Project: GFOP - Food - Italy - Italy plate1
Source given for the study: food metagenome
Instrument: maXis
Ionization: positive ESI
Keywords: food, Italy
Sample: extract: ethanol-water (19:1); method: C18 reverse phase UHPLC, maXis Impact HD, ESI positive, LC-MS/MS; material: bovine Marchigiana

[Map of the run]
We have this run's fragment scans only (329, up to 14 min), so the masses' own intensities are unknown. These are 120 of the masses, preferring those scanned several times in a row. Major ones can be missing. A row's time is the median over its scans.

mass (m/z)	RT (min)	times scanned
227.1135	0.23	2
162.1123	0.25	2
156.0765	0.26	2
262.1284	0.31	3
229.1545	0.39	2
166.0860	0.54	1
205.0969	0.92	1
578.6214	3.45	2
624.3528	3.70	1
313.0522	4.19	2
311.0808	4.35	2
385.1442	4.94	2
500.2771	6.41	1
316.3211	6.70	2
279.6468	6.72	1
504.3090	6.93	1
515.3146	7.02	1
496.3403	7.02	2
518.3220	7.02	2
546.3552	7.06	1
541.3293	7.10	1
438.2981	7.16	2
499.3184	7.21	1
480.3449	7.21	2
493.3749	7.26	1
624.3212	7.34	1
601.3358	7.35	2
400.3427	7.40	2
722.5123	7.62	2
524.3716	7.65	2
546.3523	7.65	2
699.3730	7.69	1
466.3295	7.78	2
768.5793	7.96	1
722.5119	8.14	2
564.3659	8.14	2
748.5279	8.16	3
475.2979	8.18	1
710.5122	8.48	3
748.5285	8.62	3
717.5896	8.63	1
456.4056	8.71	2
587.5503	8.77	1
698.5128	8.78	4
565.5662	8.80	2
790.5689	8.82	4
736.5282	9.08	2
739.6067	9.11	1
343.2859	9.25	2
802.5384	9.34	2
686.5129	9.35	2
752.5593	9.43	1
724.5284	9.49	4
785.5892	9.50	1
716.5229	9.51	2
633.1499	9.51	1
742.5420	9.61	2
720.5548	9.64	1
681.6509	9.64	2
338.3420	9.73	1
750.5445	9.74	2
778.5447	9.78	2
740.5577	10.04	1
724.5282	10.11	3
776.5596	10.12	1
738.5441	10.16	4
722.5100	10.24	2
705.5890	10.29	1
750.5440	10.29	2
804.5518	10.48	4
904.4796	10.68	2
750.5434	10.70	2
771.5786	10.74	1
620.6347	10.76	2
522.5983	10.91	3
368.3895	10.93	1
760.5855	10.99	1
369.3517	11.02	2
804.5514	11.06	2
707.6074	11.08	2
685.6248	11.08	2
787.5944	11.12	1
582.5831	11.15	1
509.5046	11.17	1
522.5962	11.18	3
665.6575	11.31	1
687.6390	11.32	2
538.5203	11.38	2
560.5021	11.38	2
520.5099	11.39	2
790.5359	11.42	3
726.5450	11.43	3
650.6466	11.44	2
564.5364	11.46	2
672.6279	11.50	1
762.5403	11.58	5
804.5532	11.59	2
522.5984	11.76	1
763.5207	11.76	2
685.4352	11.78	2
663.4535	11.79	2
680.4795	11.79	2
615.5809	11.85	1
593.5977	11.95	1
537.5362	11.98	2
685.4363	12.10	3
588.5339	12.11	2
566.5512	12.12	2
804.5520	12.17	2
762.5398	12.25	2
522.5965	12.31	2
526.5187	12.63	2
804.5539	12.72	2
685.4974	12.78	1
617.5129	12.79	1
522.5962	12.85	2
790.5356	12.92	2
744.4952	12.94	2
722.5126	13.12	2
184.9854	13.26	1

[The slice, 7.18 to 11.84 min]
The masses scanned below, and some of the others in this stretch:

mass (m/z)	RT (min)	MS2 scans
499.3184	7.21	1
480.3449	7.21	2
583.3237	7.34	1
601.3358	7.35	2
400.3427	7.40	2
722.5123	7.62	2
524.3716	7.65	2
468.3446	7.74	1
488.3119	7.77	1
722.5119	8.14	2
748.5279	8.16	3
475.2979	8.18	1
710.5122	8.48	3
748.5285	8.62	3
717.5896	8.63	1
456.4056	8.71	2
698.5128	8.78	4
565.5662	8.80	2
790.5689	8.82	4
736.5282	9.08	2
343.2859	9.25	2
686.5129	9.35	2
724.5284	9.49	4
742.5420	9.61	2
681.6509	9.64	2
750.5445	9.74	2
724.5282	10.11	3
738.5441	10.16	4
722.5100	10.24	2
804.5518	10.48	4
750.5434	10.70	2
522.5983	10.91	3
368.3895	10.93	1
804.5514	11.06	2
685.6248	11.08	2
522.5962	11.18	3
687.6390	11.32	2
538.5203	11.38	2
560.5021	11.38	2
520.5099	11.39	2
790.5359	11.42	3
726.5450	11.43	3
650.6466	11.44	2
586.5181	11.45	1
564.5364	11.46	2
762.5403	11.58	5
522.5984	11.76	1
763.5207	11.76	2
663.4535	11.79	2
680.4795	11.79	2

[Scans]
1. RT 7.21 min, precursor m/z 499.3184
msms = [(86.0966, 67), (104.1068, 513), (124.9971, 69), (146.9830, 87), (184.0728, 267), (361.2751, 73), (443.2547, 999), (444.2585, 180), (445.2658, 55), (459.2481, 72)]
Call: Mass differences fit C4H8 to 443.2547. Fragments with one fitting formula: 104.1068 C5H14NO+, 86.0966 C5H12N+. No confident formula. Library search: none.

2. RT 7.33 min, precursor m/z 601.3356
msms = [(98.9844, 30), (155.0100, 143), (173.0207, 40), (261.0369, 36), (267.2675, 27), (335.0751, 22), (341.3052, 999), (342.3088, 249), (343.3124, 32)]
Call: Likely the lipid LPI 18:0 (C27H53O12P, [M+H]+). Confidence 0.78.
Peak formulas, by exact mass:
155.0100 C3H8O5P+
341.3052 C21H41O3+

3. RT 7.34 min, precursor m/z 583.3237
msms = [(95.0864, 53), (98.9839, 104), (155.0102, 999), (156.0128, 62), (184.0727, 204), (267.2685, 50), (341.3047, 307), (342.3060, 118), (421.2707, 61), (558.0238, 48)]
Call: Likely the lipid LPI 18:0 (C27H53O12P, [M+H-H2O]+). Confidence 0.77.
Peak formulas, by exact mass:
95.0864 C7H11+
98.9839 H4O4P+
155.0102 C3H8O5P+
267.2685 C18H35O+
341.3047 C21H41O3+
421.2707 C21H42O6P+ (C6H10O5 lost)

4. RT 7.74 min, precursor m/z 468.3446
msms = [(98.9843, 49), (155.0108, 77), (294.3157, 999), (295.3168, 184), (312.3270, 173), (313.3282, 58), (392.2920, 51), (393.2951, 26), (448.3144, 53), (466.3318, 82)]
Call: Likely the lipid LPE O-18:0 (C23H50NO6P, [M+H]+). Confidence 0.89.
Peak formulas, by exact mass:
98.9843 H4O4P+
155.0108 C3H8O5P+
294.3157 C20H40N+
312.3270 C20H42NO+ (C3H9O5P lost)
392.2920 C20H43NO4P+ (C3H8O2 lost)

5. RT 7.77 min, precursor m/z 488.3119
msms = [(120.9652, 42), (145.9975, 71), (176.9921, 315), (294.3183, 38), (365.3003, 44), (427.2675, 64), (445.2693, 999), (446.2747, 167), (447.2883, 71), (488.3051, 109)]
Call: Likely the lipid LPE O-18:1 (C23H48NO6P, [M+Na]+). Confidence 0.71.
Peak formulas, by exact mass:
145.9975 C2H6NNaO3P+
176.9921 C3H7NaO5P+
445.2693 C21H43NaO6P+ (C2H5N lost)
447.2883 C23H44O6P+
488.3051 C23H48NNaO6P+ (precursor)

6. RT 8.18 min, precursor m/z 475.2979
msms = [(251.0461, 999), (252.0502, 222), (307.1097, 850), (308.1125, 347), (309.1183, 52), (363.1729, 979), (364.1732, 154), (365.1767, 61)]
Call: C28H44O4P+; most likely C28H43O4P as [M+H]+. No structure assigned. Confidence 0.90. Likely class: Organic phosphoric acids and derivatives.
Peak formulas, by exact mass:
251.0461 C12H12O4P+
307.1097 C16H20O4P+ (C12H24 lost)
363.1729 C20H28O4P+ (C8H16 lost)

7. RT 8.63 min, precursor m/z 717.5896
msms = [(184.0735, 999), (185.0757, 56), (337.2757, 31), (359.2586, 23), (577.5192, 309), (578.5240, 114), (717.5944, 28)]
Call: Lipid: SM 35:1;O2 (C40H81N2O6P, [M+H]+).

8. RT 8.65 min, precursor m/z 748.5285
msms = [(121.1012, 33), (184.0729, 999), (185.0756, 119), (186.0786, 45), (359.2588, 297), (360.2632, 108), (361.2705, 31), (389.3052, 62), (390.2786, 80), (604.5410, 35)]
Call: Ion formula C43H75NO7P+; adduct and structure open. Confidence 0.96. Likely class: Glycerophospholipids.
Peak formulas, by exact mass:
359.2588 C23H35O3+
389.3052 C25H41O3+
390.2786 C27H36NO+

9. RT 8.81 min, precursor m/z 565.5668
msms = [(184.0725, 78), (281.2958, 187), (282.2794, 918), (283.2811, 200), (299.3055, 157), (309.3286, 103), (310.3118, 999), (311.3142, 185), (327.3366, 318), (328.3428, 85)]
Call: C36H73N2O2+; most likely C36H72N2O2 as [M+H]+. No structure assigned. Confidence 0.99. Likely class: Fatty Acyls.
Peak formulas, by exact mass:
281.2958 C18H37N2+
282.2794 C18H36NO+
299.3055 C18H39N2O+
327.3366 C20H43N2O+
Possible structures for C36H72N2O2 [M+H]+ (probability):
0.59 N-[2-(hexadecanoylamino)ethyl]octadecanamide, CCCCCCCCCCCCCCCCCC(=O)NCCNC(=O)CCCCCCCCCCCCCCC
0.41 something else

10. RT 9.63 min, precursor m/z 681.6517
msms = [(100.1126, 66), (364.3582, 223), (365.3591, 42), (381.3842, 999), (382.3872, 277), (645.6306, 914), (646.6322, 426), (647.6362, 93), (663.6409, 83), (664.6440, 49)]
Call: Tentatively CCCCCCC(O)CCCCCCCCCCC(=O)NCCCCCCNC(=O)CCCCCCCCCCC(O)CCCCCC or a related isomer (C42H84N2O4, [M+H]+). Confidence 0.51. Likely class: Fatty Acyls.
Peak formulas, by exact mass:
100.1126 C6H14N+
364.3582 C24H46NO+
381.3842 C24H49N2O+
645.6306 C42H81N2O2+ (2 H2O lost)
663.6409 C42H83N2O3+ (H2O lost)

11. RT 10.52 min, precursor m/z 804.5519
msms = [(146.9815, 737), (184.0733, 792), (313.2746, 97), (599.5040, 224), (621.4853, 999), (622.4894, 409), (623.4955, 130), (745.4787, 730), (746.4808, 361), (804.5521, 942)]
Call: C44H80NNaO8P+; most likely C44H80NO8P as [M+Na]+. No structure assigned. Confidence 0.83. Likely class: Glycerophospholipids.
Peak formulas, by exact mass:
146.9815 C2H5NaO4P+
313.2746 C19H37O3+
599.5040 C39H67O4+
745.4787 C41H71NaO8P+ (C3H9N lost)
804.5521 C44H80NNaO8P+ (precursor)

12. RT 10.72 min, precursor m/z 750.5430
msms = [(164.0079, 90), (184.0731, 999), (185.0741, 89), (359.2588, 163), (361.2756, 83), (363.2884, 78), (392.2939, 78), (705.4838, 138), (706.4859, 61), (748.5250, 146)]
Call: Ion formula probably C41H78NNaO7P+. This ion alone may not settle the call. Confidence 0.62.
Peak formulas, by exact mass:
164.0079 C2H8NNaO4P+
359.2588 C23H35O3+
363.2884 C23H39O3+
705.4838 C39H71NaO7P+ (C2H7N lost)

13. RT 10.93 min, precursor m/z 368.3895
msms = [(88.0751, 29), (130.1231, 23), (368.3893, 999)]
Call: Ion formula probably C24H50NO+. This scan alone may not settle the call. Confidence 0.88.
Peak formulas, by exact mass:
88.0751 C4H10NO+
130.1231 C7H16NO+
368.3893 C24H50NO+ (precursor)
Possible structures for C24H49NO [M+H]+ (probability):
0.27 N-icosylbutanamide, CCCCCCCCCCCCCCCCCCCCNC(=O)CCC
0.09 N-dodecyldodecanamide, CCCCCCCCCCCCNC(=O)CCCCCCCCCCC
0.04 N-ethyldocosanamide, CCCCCCCCCCCCCCCCCCCCCC(=O)NCC
0.60 something else

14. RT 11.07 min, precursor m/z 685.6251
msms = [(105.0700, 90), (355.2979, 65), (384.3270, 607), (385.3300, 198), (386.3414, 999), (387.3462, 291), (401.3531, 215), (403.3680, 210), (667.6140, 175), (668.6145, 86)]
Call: Ion formula probably C44H81N2O3+. Confidence 0.59.
Peak formulas, by exact mass:
105.0700 C8H9+
355.2979 C25H39O+
384.3270 C26H42NO+
386.3414 C26H44NO+
401.3531 C26H45N2O+
403.3680 C26H47N2O+
667.6140 C44H79N2O2+ (H2O lost)
Possible structures for C44H80N2O3 [M+H]+ (probability):
0.26 CCCCCCCCCCCCCCCCCC(=O)NCc1cccc(CNC(=O)CCCCCCCCCCC(O)CCCCCC)c1
0.74 something else

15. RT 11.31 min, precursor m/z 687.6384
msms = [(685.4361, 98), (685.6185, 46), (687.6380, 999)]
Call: Ion formula C42H84N2NaO3+; adduct and structure open. This ion alone may not settle the call.

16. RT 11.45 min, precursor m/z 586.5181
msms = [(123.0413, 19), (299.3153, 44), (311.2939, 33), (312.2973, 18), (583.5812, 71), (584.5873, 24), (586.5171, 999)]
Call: Ion formula probably C38H68NO3+. This scan alone may not settle the call.

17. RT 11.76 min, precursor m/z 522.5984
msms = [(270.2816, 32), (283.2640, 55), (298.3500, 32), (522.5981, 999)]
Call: Ion formula probably C36H76N+. This scan alone may not settle the call.

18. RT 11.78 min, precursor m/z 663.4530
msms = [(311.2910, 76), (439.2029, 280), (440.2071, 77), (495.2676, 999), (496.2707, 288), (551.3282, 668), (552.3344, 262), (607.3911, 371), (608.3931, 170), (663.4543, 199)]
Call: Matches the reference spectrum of Tris(2,4-di-tert-butylphenyl)phosphate. Formula C42H63O4P, ion [M+H]+, structure CC(C)(C)c1ccc(OP(=O)(Oc2ccc(C(C)(C)C)cc2C(C)(C)C)Oc2ccc(C(C)(C)C)cc2C(C)(C)C)c(C(C)(C)C)c1. No standard was run, so an isomer is possible.
Peak formulas, by exact mass:
439.2029 C26H32O4P+
495.2676 C30H40O4P+ (C12H24 lost)
551.3282 C34H48O4P+ (C8H16 lost)
607.3911 C38H56O4P+ (C4H8 lost)
663.4543 C42H64O4P+ (precursor)

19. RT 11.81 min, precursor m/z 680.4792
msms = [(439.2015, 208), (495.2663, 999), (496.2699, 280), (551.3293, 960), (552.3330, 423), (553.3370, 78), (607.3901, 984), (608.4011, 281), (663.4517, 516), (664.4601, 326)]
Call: Comes out with scan 18, and together they fit one molecule, C42H63O4P, as [M+H]+ there and [M+NH4]+ here. [M+NH4]+ of C42H63O4P, probably Tris(2,4-di-tert-butylphenyl)phosphate, CC(C)(C)c1ccc(OP(=O)(Oc2ccc(C(C)(C)C)cc2C(C)(C)C)Oc2ccc(C(C)(C)C)cc2C(C)(C)C)c(C(C)(C)C)c1. Confidence 0.80. Likely class: Organic phosphoric acids and derivatives.
Peak formulas, by exact mass:
439.2015 C26H32O4P+
495.2663 C30H40O4P+ (C12H27N lost)
551.3293 C34H48O4P+ (C8H19N lost)
607.3901 C38H56O4P+ (C4H11N lost)
608.4011 C38H57O4P+•
663.4517 C42H64O4P+ (NH3 lost)
664.4601 C42H65O4P+•
Possible structures for C42H63O4P [M+NH4]+ (probability):
0.80 Tris(2,4-di-tert-butylphenyl)phosphate, CC(C)(C)c1ccc(OP(=O)(Oc2ccc(C(C)(C)C)cc2C(C)(C)C)Oc2ccc(C(C)(C)C)cc2C(C)(C)C)c(C(C)(C)C)c1
0.20 something else

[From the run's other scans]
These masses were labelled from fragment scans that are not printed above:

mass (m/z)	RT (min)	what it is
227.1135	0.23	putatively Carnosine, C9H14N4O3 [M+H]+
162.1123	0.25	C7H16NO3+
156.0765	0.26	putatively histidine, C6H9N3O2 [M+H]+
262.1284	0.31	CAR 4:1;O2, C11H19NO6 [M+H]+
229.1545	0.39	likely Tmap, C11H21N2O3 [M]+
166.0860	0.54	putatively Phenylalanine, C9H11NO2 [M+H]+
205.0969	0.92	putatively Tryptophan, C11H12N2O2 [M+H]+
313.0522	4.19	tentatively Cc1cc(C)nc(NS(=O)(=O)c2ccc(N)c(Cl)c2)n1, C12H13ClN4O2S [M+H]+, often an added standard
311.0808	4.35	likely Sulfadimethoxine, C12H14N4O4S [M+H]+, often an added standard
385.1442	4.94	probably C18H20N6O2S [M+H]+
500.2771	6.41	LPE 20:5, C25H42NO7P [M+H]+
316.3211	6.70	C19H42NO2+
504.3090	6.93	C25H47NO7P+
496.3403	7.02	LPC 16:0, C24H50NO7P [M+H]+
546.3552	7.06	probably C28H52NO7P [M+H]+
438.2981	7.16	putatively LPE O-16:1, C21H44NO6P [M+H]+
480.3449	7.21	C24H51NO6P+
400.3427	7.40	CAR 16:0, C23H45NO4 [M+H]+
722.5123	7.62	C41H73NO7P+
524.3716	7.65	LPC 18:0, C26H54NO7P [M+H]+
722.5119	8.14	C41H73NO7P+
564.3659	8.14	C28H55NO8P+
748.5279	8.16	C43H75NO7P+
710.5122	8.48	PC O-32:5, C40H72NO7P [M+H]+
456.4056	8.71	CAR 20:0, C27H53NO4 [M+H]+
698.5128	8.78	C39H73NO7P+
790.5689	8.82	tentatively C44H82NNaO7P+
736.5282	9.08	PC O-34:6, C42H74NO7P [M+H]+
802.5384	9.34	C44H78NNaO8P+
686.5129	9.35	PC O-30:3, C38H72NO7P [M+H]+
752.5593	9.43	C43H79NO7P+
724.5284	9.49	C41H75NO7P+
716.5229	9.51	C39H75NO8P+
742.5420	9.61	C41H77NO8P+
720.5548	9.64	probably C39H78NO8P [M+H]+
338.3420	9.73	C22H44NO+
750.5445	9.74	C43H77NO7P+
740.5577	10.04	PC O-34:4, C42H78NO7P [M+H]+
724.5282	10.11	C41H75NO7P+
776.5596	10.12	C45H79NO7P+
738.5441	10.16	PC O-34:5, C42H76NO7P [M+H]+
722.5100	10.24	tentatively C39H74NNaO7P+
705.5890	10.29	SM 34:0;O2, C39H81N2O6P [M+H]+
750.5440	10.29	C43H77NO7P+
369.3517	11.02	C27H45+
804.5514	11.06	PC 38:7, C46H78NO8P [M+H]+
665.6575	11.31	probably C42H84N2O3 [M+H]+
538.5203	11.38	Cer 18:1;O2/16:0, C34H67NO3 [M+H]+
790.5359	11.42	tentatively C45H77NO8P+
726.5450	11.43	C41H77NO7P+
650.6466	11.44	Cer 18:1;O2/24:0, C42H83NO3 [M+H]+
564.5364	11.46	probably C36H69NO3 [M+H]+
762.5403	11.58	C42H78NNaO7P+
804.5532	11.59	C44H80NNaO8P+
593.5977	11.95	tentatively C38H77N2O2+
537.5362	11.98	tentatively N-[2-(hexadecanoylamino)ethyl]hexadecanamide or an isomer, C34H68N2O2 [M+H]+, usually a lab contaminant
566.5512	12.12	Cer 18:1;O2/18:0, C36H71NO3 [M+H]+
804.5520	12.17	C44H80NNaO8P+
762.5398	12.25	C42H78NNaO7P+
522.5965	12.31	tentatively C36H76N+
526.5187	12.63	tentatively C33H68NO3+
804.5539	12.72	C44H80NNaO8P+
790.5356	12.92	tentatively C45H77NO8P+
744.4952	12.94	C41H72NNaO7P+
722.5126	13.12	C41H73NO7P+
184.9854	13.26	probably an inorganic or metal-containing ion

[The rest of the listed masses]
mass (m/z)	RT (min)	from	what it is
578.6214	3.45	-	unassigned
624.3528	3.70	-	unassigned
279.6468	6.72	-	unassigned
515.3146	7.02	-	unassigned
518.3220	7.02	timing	probably [M+Na]+ of the molecule that gives 496.3403 (LPC 16:0)
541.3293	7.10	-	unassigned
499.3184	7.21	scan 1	unassigned
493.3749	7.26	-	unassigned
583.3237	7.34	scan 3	likely LPI 18:0, C27H53O12P [M+H-H2O]+
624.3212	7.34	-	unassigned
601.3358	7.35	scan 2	likely LPI 18:0, C27H53O12P [M+H]+
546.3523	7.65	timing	probably [M+Na]+ of the molecule that gives 524.3716 (LPC 18:0)
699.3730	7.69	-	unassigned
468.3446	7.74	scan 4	likely LPE O-18:0, C23H50NO6P [M+H]+
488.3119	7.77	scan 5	likely LPE O-18:1, C23H48NO6P [M+Na]+
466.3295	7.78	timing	probably [M+H]+ of the molecule that gives 488.3119 (likely LPE O-18:1)
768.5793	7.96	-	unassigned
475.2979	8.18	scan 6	probably C28H43O4P [M+H]+
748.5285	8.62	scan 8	C43H75NO7P+
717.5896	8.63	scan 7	SM 35:1;O2, C40H81N2O6P [M+H]+
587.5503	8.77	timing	probably [M+Na]+ of the molecule that gives 565.5662 (C36H72N2O2)
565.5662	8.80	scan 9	probably C36H72N2O2 [M+H]+
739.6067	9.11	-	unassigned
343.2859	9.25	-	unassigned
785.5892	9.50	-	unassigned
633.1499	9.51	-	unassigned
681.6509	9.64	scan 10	tentatively CCCCCCC(O)CCCCCCCCCCC(=O)NCCCCCCNC(=O)CCCCCCCCCCC(O)CCCCCC or an isomer, C42H84N2O4 [M+H]+, usually a lab contaminant
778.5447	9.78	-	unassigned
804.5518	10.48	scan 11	probably C44H80NO8P [M+Na]+
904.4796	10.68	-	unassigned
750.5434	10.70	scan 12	tentatively C41H78NNaO7P+
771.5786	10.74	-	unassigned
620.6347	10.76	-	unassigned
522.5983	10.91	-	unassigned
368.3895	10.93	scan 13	tentatively C24H50NO+
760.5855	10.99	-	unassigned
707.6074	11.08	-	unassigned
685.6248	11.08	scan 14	tentatively C44H81N2O3+
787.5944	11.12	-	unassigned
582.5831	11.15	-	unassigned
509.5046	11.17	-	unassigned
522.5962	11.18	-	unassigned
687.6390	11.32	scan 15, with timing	probably [M+Na]+ of the molecule that gives 665.6575 (C42H84N2O3)
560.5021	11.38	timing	probably [M+Na]+ of the molecule that gives 538.5203 (Cer 18:1;O2/16:0)
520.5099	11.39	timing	probably [M+H-H2O]+ of the molecule that gives 538.5203 (Cer 18:1;O2/16:0)
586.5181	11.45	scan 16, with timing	tentatively C38H68NO3+, though it may just be [M+Na]+ of the molecule that gives 564.5364 (C36H69NO3)
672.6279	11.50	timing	probably [M+Na]+ of the molecule that gives 650.6466 (Cer 18:1;O2/24:0)
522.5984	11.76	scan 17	tentatively C36H76N+
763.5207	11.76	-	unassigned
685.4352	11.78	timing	probably [M+Na]+ of the molecule that gives 663.4535 (putatively Tris(2,4-di-tert-butylphenyl)phosphate), usually a lab contaminant
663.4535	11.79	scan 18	putatively Tris(2,4-di-tert-butylphenyl)phosphate, C42H63O4P [M+H]+, usually a lab contaminant
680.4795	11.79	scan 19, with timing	probably [M+NH4]+ of the molecule that gives 663.4535 (putatively Tris(2,4-di-tert-butylphenyl)phosphate), usually a lab contaminant
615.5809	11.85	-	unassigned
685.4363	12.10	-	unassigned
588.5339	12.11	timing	probably [M+Na]+ of the molecule that gives 566.5512 (Cer 18:1;O2/18:0)
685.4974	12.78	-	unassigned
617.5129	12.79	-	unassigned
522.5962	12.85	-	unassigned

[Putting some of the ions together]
- At 7.02 min, 2 masses probably come from one molecule, LPC 16:0 (C24H50NO7P): 496.3403 [M+H]+ and 518.3220 [M+Na]+.
- At 7.65 min, 2 masses probably come from one molecule, LPC 18:0 (C26H54NO7P): 524.3716 [M+H]+ and 546.3523 [M+Na]+.
- At 7.77 min, 2 masses probably come from one molecule, likely LPE O-18:1 (C23H48NO6P): 488.3119 [M+Na]+ and 466.3295 [M+H]+.
- At 8.80 min, 2 masses probably come from one molecule, C36H72N2O2: 565.5662 [M+H]+ and 587.5503 [M+Na]+.
- At 11.31 min, 2 masses probably come from one molecule, C42H84N2O3: 665.6575 [M+H]+ and 687.6390 [M+Na]+.
- At 11.38 min, 3 masses probably come from one molecule, Cer 18:1;O2/16:0 (C34H67NO3): 538.5203 [M+H]+, 560.5021 [M+Na]+ and 520.5099 [M+H-H2O]+.
- At 11.44 min, 2 masses probably come from one molecule, Cer 18:1;O2/24:0 (C42H83NO3): 650.6466 [M+H]+ and 672.6279 [M+Na]+.
- At 11.79 min, 3 masses probably come from one molecule, putatively Tris(2,4-di-tert-butylphenyl)phosphate (C42H63O4P), usually a lab contaminant: 663.4535 [M+H]+, 685.4352 [M+Na]+ and 680.4795 [M+NH4]+.
- At 12.12 min, 2 masses probably come from one molecule, Cer 18:1;O2/18:0 (C36H71NO3): 566.5512 [M+H]+ and 588.5339 [M+Na]+.